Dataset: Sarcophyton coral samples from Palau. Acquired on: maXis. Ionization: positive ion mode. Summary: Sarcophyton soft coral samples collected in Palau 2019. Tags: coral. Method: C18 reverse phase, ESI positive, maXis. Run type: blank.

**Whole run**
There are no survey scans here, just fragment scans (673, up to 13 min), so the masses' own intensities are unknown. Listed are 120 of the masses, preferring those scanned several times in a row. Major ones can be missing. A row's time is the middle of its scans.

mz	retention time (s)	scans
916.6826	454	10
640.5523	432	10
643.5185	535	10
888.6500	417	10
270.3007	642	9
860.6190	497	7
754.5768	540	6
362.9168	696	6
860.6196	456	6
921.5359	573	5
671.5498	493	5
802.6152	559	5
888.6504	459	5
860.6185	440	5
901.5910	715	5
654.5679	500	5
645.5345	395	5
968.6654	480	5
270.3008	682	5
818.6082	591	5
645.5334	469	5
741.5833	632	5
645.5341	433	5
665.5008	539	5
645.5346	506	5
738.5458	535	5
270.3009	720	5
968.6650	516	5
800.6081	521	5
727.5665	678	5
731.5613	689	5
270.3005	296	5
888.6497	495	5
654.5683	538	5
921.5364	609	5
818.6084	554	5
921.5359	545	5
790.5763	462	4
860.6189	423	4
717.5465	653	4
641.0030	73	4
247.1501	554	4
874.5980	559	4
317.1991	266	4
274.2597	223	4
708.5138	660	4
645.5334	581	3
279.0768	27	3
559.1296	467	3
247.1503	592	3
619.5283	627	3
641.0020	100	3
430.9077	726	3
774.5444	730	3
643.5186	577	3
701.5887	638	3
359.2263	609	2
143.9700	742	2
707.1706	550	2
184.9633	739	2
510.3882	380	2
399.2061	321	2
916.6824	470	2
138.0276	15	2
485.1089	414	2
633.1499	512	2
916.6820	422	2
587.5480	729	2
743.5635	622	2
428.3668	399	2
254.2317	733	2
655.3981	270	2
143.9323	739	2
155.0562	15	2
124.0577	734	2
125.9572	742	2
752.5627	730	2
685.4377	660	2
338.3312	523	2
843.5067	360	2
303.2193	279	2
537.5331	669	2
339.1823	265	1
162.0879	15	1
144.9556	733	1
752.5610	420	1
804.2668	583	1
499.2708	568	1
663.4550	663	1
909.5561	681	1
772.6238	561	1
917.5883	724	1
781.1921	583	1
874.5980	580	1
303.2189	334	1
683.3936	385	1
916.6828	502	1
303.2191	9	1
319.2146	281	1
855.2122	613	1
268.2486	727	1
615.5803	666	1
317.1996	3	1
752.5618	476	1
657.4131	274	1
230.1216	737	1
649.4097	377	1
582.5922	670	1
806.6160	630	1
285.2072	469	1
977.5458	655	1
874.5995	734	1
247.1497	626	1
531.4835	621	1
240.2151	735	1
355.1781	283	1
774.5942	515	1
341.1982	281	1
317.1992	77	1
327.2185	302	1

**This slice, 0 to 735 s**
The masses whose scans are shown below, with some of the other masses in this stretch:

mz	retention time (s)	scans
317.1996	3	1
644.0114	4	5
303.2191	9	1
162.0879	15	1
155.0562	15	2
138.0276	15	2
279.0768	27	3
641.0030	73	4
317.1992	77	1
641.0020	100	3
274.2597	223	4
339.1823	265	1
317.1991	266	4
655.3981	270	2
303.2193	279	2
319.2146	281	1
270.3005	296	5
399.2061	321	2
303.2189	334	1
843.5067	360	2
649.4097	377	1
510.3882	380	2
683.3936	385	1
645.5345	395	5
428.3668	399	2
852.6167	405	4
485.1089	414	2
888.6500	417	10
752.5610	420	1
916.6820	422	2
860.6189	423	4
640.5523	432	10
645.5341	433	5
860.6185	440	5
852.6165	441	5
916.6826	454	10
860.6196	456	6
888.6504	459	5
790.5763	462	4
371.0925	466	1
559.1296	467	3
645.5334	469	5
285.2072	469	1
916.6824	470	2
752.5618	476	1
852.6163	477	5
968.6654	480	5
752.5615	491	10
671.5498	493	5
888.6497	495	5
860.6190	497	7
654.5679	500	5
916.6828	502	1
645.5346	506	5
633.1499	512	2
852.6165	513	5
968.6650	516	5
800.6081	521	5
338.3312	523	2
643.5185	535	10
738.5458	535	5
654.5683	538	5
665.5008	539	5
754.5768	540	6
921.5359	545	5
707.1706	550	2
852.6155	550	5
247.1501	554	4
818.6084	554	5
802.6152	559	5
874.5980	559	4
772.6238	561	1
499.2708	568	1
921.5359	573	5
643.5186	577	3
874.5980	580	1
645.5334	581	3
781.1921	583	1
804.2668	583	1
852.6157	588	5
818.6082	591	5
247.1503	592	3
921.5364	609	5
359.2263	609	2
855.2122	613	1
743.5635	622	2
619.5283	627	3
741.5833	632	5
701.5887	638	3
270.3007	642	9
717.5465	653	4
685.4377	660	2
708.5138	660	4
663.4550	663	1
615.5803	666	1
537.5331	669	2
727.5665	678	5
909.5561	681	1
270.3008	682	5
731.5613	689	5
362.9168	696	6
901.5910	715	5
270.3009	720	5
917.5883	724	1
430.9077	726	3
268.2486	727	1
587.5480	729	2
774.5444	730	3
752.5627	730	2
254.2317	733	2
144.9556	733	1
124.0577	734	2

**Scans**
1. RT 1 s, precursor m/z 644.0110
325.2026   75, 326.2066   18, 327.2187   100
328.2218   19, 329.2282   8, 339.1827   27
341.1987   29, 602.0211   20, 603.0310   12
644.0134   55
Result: Reads as inorganic or metal-containing ion. This scan alone may not settle the call.

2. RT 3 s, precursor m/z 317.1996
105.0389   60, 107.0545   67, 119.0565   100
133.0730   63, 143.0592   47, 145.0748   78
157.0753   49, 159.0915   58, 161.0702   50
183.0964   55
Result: Low-mass fragments fit 159.0915 C10H11N2+.

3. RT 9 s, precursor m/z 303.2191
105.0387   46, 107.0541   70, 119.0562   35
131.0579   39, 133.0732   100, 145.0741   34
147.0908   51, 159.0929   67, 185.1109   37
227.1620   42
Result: No annotation.

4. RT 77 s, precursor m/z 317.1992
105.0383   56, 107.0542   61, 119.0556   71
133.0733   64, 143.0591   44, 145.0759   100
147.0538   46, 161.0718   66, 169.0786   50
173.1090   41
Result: Low-mass fragments fit 145.0759 C9H9N2+.

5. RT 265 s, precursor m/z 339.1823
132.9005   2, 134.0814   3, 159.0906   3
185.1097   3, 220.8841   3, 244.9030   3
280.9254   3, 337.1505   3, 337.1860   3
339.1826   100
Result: Ion formula probably C19H23N4O2+. This scan alone may not settle the call.

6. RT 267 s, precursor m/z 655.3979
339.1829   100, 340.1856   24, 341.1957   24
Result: The ion is C40H56NaO6+.

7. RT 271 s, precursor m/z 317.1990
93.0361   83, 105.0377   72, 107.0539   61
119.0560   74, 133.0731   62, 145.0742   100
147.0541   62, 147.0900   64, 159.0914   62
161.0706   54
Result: Low-mass fragments fit 159.0914 C10H11N2+.

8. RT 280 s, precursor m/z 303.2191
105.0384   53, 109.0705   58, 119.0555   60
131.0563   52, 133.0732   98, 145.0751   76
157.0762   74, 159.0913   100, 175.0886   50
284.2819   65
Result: Low-mass fragments fit 159.0913 C10H11N2+, 157.0762 C10H9N2+.

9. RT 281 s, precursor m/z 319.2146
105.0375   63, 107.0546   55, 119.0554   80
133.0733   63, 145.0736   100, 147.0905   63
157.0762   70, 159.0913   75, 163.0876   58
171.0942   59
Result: Low-mass fragments fit 159.0913 C10H11N2+, 157.0762 C10H9N2+.

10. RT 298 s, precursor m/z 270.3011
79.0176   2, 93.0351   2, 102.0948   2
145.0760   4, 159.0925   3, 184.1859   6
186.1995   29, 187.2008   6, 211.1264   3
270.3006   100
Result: No annotation.

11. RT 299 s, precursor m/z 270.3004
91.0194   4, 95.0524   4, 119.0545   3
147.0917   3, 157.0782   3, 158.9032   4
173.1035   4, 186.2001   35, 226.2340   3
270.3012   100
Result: No confident match or formula.

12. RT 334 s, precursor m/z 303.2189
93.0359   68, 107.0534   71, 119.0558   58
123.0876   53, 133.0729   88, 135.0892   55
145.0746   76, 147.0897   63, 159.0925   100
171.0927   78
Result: Unknown.

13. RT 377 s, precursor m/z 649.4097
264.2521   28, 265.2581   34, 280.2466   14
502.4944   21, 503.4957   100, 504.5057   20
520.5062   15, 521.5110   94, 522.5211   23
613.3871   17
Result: Ion formula probably C40H57O7+. This scan alone may not settle the call. Much of the strong signal is not assigned to this ion.

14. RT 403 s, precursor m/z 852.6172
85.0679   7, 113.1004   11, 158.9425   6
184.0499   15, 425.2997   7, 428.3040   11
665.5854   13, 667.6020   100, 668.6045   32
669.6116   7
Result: Ion formula probably C48H87NO9P+.
Fragment ions: m/z 667.6020 C45H79O3+

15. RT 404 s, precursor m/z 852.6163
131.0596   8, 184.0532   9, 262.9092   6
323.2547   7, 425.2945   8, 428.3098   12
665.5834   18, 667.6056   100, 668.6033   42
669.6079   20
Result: Ion formula probably C48H87NO9P+.

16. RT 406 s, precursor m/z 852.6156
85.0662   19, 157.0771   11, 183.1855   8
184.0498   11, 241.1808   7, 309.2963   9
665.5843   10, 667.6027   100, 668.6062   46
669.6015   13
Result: Ion formula probably C48H87NO9P+.
Fragment ions: m/z 669.6015 C41H81O6+; m/z 667.6027 C45H79O3+; m/z 241.1808 C14H25O3+

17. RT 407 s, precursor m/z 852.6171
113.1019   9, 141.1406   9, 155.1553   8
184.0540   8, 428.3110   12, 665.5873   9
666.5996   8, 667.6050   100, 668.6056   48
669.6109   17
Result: Ion formula probably C48H87NO9P+.
Fragment ions: m/z 665.5873 C45H77O3+

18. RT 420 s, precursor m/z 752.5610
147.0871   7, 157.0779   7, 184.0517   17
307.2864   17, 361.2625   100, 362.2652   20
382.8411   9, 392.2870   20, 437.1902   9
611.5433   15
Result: Probably PE O-38:5, C43H78NO7P, as [M+H]+.
Fragment ions: m/z 361.2625 C22H35NO3+•

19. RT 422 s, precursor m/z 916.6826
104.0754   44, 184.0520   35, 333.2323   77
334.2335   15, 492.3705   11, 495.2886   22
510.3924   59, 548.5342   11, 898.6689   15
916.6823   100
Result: Neutral losses: H2O to 898.6689.

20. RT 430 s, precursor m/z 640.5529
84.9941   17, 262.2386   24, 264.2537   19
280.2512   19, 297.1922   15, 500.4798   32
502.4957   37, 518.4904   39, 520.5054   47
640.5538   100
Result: Not annotated.

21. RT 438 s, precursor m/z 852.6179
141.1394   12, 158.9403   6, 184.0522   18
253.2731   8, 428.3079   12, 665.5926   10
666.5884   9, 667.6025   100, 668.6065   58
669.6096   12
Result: Ion formula probably C48H87NO9P+.
Fragment ions: m/z 667.6025 C45H79O3+

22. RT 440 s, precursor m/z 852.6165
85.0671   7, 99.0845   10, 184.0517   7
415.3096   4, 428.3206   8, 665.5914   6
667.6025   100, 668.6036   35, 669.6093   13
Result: Ion formula probably C48H87NO9P+.
Fragment ions: m/z 667.6025 C45H79O3+

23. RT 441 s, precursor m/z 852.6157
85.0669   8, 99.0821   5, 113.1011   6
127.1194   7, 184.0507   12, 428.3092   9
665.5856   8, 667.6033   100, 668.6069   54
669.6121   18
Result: Ion formula probably C48H87NO9P+.
Fragment ions: m/z 667.6033 C45H79O3+

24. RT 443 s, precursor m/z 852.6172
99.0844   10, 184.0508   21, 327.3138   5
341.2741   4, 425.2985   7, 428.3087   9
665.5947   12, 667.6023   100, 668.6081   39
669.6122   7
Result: Ion formula probably C48H87NO9P+.
Fragment ions: m/z 667.6023 C45H79O3+

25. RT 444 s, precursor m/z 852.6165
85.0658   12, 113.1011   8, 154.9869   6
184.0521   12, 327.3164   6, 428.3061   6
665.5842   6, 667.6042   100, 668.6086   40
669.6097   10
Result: Ion formula probably C48H87NO9P+.
Fragment ions: m/z 667.6042 C45H79O3+; m/z 85.0658 C5H9O+

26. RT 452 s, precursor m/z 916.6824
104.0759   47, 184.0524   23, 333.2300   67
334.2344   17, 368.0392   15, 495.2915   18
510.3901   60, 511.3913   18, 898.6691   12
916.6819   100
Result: Neutral losses: H2O to 898.6691.

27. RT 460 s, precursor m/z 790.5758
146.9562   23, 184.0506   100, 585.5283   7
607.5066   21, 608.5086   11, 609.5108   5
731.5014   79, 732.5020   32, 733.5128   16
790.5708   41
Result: Ion formula probably C46H81NO7P+. The call may need more than this one scan.

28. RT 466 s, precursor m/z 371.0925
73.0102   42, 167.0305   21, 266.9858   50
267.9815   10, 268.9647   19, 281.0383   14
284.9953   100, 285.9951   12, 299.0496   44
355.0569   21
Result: Not annotated.

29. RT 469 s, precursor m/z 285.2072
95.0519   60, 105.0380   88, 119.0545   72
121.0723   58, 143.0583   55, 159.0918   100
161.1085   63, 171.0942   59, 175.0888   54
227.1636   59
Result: Low-mass fragments fit 159.0918 C10H11N2+.

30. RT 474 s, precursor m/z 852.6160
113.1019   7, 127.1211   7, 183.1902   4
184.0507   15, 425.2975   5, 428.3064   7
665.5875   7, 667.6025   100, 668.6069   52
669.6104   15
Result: Ion formula probably C48H87NO9P+.
Fragment ions: m/z 667.6025 C45H79O3+; m/z 665.5875 C45H77O3+

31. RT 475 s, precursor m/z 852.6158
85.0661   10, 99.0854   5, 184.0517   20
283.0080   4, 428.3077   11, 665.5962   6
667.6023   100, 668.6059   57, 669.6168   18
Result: Ion formula probably C48H87NO9P+.
Fragment ions: m/z 669.6168 C45H81O3+; m/z 667.6023 C45H79O3+

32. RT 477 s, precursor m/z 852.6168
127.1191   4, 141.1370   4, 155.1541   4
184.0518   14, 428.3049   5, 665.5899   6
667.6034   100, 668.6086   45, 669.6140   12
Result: Ion formula probably C48H87NO9P+.
Fragment ions: m/z 667.6034 C45H79O3+

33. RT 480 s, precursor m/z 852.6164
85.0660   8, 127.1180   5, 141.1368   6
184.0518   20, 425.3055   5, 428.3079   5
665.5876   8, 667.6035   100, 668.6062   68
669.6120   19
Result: Ion formula probably C48H87NO9P+.
Fragment ions: m/z 667.6035 C45H79O3+; m/z 665.5876 C45H77O3+; m/z 425.3055 C28H41O3+

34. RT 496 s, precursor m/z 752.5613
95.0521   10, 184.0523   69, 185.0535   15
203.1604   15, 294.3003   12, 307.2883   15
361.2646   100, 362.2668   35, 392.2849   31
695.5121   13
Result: Ion formula probably C43H79NO7P+. This scan alone may not settle the call.

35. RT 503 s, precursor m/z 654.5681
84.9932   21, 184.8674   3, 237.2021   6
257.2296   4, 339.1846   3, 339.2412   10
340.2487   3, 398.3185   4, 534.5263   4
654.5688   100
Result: Not annotated.

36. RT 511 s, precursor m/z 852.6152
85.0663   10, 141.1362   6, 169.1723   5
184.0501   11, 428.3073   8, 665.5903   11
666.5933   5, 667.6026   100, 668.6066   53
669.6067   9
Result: Ion formula probably C48H87NO9P+.
Fragment ions: m/z 667.6026 C45H79O3+

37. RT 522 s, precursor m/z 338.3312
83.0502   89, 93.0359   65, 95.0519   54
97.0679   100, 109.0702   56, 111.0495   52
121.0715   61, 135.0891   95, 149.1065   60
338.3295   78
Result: Unassigned.

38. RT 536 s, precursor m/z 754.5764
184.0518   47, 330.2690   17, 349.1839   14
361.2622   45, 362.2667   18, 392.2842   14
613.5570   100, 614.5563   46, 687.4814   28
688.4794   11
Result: Tentatively the lipid PE O-38:4 (C43H80NO7P, [M+H]+).
Fragment ions: m/z 613.5570 C41H73O3+; m/z 361.2622 C22H35NO3+•

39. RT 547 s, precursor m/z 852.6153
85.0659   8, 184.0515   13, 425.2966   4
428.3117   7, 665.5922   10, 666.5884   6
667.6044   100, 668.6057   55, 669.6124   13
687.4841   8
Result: Ion formula probably C48H87NO9P+.
Fragment ions: m/z 667.6044 C45H79O3+

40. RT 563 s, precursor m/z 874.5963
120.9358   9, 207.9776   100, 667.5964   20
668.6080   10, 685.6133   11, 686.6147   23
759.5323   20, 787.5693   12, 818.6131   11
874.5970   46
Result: Tentatively the lipid PS O-42:5 (C48H86NO9P, [M+Na]+). Another ion of the same compound would help confirm this.
Fragment ions: m/z 874.5970 C48H86NNaO9P+ (precursor); m/z 685.6133 C45H81O4+; m/z 207.9776 C6H4NNaO4P+

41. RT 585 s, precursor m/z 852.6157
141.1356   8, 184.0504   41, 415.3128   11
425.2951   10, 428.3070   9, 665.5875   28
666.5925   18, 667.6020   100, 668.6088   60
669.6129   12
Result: Ion formula probably C48H87NO9P+.
Fragment ions: m/z 668.6088 C41H83NO3P+; m/z 667.6020 C45H79O3+; m/z 666.5925 C41H81NO3P+; m/z 665.5875 C45H77O3+

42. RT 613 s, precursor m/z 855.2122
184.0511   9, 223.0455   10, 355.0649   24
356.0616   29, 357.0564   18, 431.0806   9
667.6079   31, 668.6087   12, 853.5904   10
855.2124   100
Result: Ion formula probably C42H40NaO18+.

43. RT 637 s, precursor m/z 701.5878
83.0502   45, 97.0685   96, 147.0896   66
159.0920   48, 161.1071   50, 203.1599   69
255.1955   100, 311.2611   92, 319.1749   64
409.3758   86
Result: Low-mass fragments fit 161.1071 C10H13N2+, 159.0920 C10H11N2+.

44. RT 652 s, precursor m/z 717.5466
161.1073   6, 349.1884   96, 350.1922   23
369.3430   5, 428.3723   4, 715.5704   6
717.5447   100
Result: Low-mass fragments fit 161.1073 C10H13N2+. Tentative formulas, best first: C39H77N2O7S+ 0.12.

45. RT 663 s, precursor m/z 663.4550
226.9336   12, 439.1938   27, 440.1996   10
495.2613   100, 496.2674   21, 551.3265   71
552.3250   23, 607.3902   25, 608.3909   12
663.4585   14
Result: The ion is C42H64O4P+. This scan alone may not settle the call.

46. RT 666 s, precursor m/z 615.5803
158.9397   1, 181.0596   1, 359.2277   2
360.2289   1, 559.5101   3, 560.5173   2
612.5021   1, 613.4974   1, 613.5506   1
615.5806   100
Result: Reads as inorganic or metal-containing ion. This scan alone may not settle the call.

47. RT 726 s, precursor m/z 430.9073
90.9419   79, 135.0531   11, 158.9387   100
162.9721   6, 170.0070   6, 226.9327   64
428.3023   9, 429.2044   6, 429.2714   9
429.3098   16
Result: Reads as inorganic or metal-containing ion.

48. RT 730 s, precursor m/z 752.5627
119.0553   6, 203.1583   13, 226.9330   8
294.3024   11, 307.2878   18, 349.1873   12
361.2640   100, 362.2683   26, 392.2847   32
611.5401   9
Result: Ion formula probably C43H79NO7P+. This scan alone may not settle the call.

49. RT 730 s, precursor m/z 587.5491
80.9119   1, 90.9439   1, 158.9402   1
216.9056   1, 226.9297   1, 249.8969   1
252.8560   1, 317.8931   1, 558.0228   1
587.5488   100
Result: Reads as inorganic or metal-containing ion.

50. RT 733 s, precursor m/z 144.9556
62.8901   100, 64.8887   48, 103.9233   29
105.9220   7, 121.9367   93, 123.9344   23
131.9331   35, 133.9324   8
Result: Reads as inorganic or metal-containing ion.

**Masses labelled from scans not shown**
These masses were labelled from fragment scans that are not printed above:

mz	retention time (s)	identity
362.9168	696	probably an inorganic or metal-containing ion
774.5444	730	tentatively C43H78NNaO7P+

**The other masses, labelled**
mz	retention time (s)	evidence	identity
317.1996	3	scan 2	unknown
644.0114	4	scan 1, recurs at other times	probably an inorganic or metal-containing ion (perhaps background, or a peak's tail)
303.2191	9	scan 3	unknown
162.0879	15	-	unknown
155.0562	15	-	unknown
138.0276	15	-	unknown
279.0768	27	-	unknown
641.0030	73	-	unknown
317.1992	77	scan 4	unknown
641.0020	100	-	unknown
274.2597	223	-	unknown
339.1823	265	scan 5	tentatively C19H23N4O2+
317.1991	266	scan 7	unknown
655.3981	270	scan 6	probably C40H56NaO6+
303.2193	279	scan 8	unknown
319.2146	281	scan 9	unknown
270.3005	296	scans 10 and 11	unknown
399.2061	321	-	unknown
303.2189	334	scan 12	unknown
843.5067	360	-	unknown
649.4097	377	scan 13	tentatively C40H57O7+ (the spectrum may be mixed)
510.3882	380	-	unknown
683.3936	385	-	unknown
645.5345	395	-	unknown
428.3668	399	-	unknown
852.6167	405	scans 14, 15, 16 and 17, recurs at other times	tentatively C48H87NO9P+ (perhaps background, or a peak's tail)
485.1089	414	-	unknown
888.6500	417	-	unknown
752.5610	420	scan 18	likely PE O-38:5, C43H78NO7P [M+H]+
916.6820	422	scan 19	unknown
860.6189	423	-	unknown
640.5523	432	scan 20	unknown
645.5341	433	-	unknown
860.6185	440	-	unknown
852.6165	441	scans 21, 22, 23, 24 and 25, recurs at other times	tentatively C48H87NO9P+ (perhaps background, or a peak's tail)
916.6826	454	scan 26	unknown
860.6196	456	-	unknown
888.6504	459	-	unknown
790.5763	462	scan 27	tentatively C46H81NO7P+
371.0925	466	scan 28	unknown
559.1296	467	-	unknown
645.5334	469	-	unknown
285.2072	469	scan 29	unknown
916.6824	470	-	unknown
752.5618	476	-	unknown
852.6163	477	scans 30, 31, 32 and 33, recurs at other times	tentatively C48H87NO9P+ (perhaps background, or a peak's tail)
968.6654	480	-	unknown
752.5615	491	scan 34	tentatively C43H79NO7P+
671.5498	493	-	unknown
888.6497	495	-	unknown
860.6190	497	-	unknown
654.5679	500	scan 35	unknown
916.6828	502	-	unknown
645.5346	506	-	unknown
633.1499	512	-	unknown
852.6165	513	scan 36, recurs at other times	tentatively C48H87NO9P+ (perhaps background, or a peak's tail)
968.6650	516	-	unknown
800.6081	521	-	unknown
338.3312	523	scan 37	unknown
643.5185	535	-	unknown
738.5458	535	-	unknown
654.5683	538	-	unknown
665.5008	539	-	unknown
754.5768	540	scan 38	tentatively PE O-38:4, C43H80NO7P [M+H]+
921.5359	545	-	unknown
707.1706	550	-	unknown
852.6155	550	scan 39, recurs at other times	tentatively C48H87NO9P+ (perhaps background, or a peak's tail)
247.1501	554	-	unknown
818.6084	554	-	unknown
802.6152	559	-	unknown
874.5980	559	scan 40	tentatively PS O-42:5, C48H86NO9P [M+Na]+
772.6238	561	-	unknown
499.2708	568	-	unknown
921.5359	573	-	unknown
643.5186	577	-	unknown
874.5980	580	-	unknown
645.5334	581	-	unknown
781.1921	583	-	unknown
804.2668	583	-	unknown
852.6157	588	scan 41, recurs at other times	tentatively C48H87NO9P+ (perhaps background, or a peak's tail)
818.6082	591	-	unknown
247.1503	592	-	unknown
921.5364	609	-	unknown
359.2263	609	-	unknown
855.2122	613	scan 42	tentatively C42H40NaO18+
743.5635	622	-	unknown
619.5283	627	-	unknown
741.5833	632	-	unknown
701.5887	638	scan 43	unknown
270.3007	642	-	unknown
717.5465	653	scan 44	unknown
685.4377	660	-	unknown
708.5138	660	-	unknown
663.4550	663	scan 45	probably C42H64O4P+
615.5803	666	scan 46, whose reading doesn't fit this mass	unknown
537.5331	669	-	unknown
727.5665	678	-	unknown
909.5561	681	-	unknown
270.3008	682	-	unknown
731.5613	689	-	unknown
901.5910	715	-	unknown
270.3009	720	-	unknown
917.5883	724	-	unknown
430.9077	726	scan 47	probably an inorganic or metal-containing ion
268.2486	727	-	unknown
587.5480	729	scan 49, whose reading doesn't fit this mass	unknown
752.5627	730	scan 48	tentatively C43H79NO7P+
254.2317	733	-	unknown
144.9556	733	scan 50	probably an inorganic or metal-containing ion
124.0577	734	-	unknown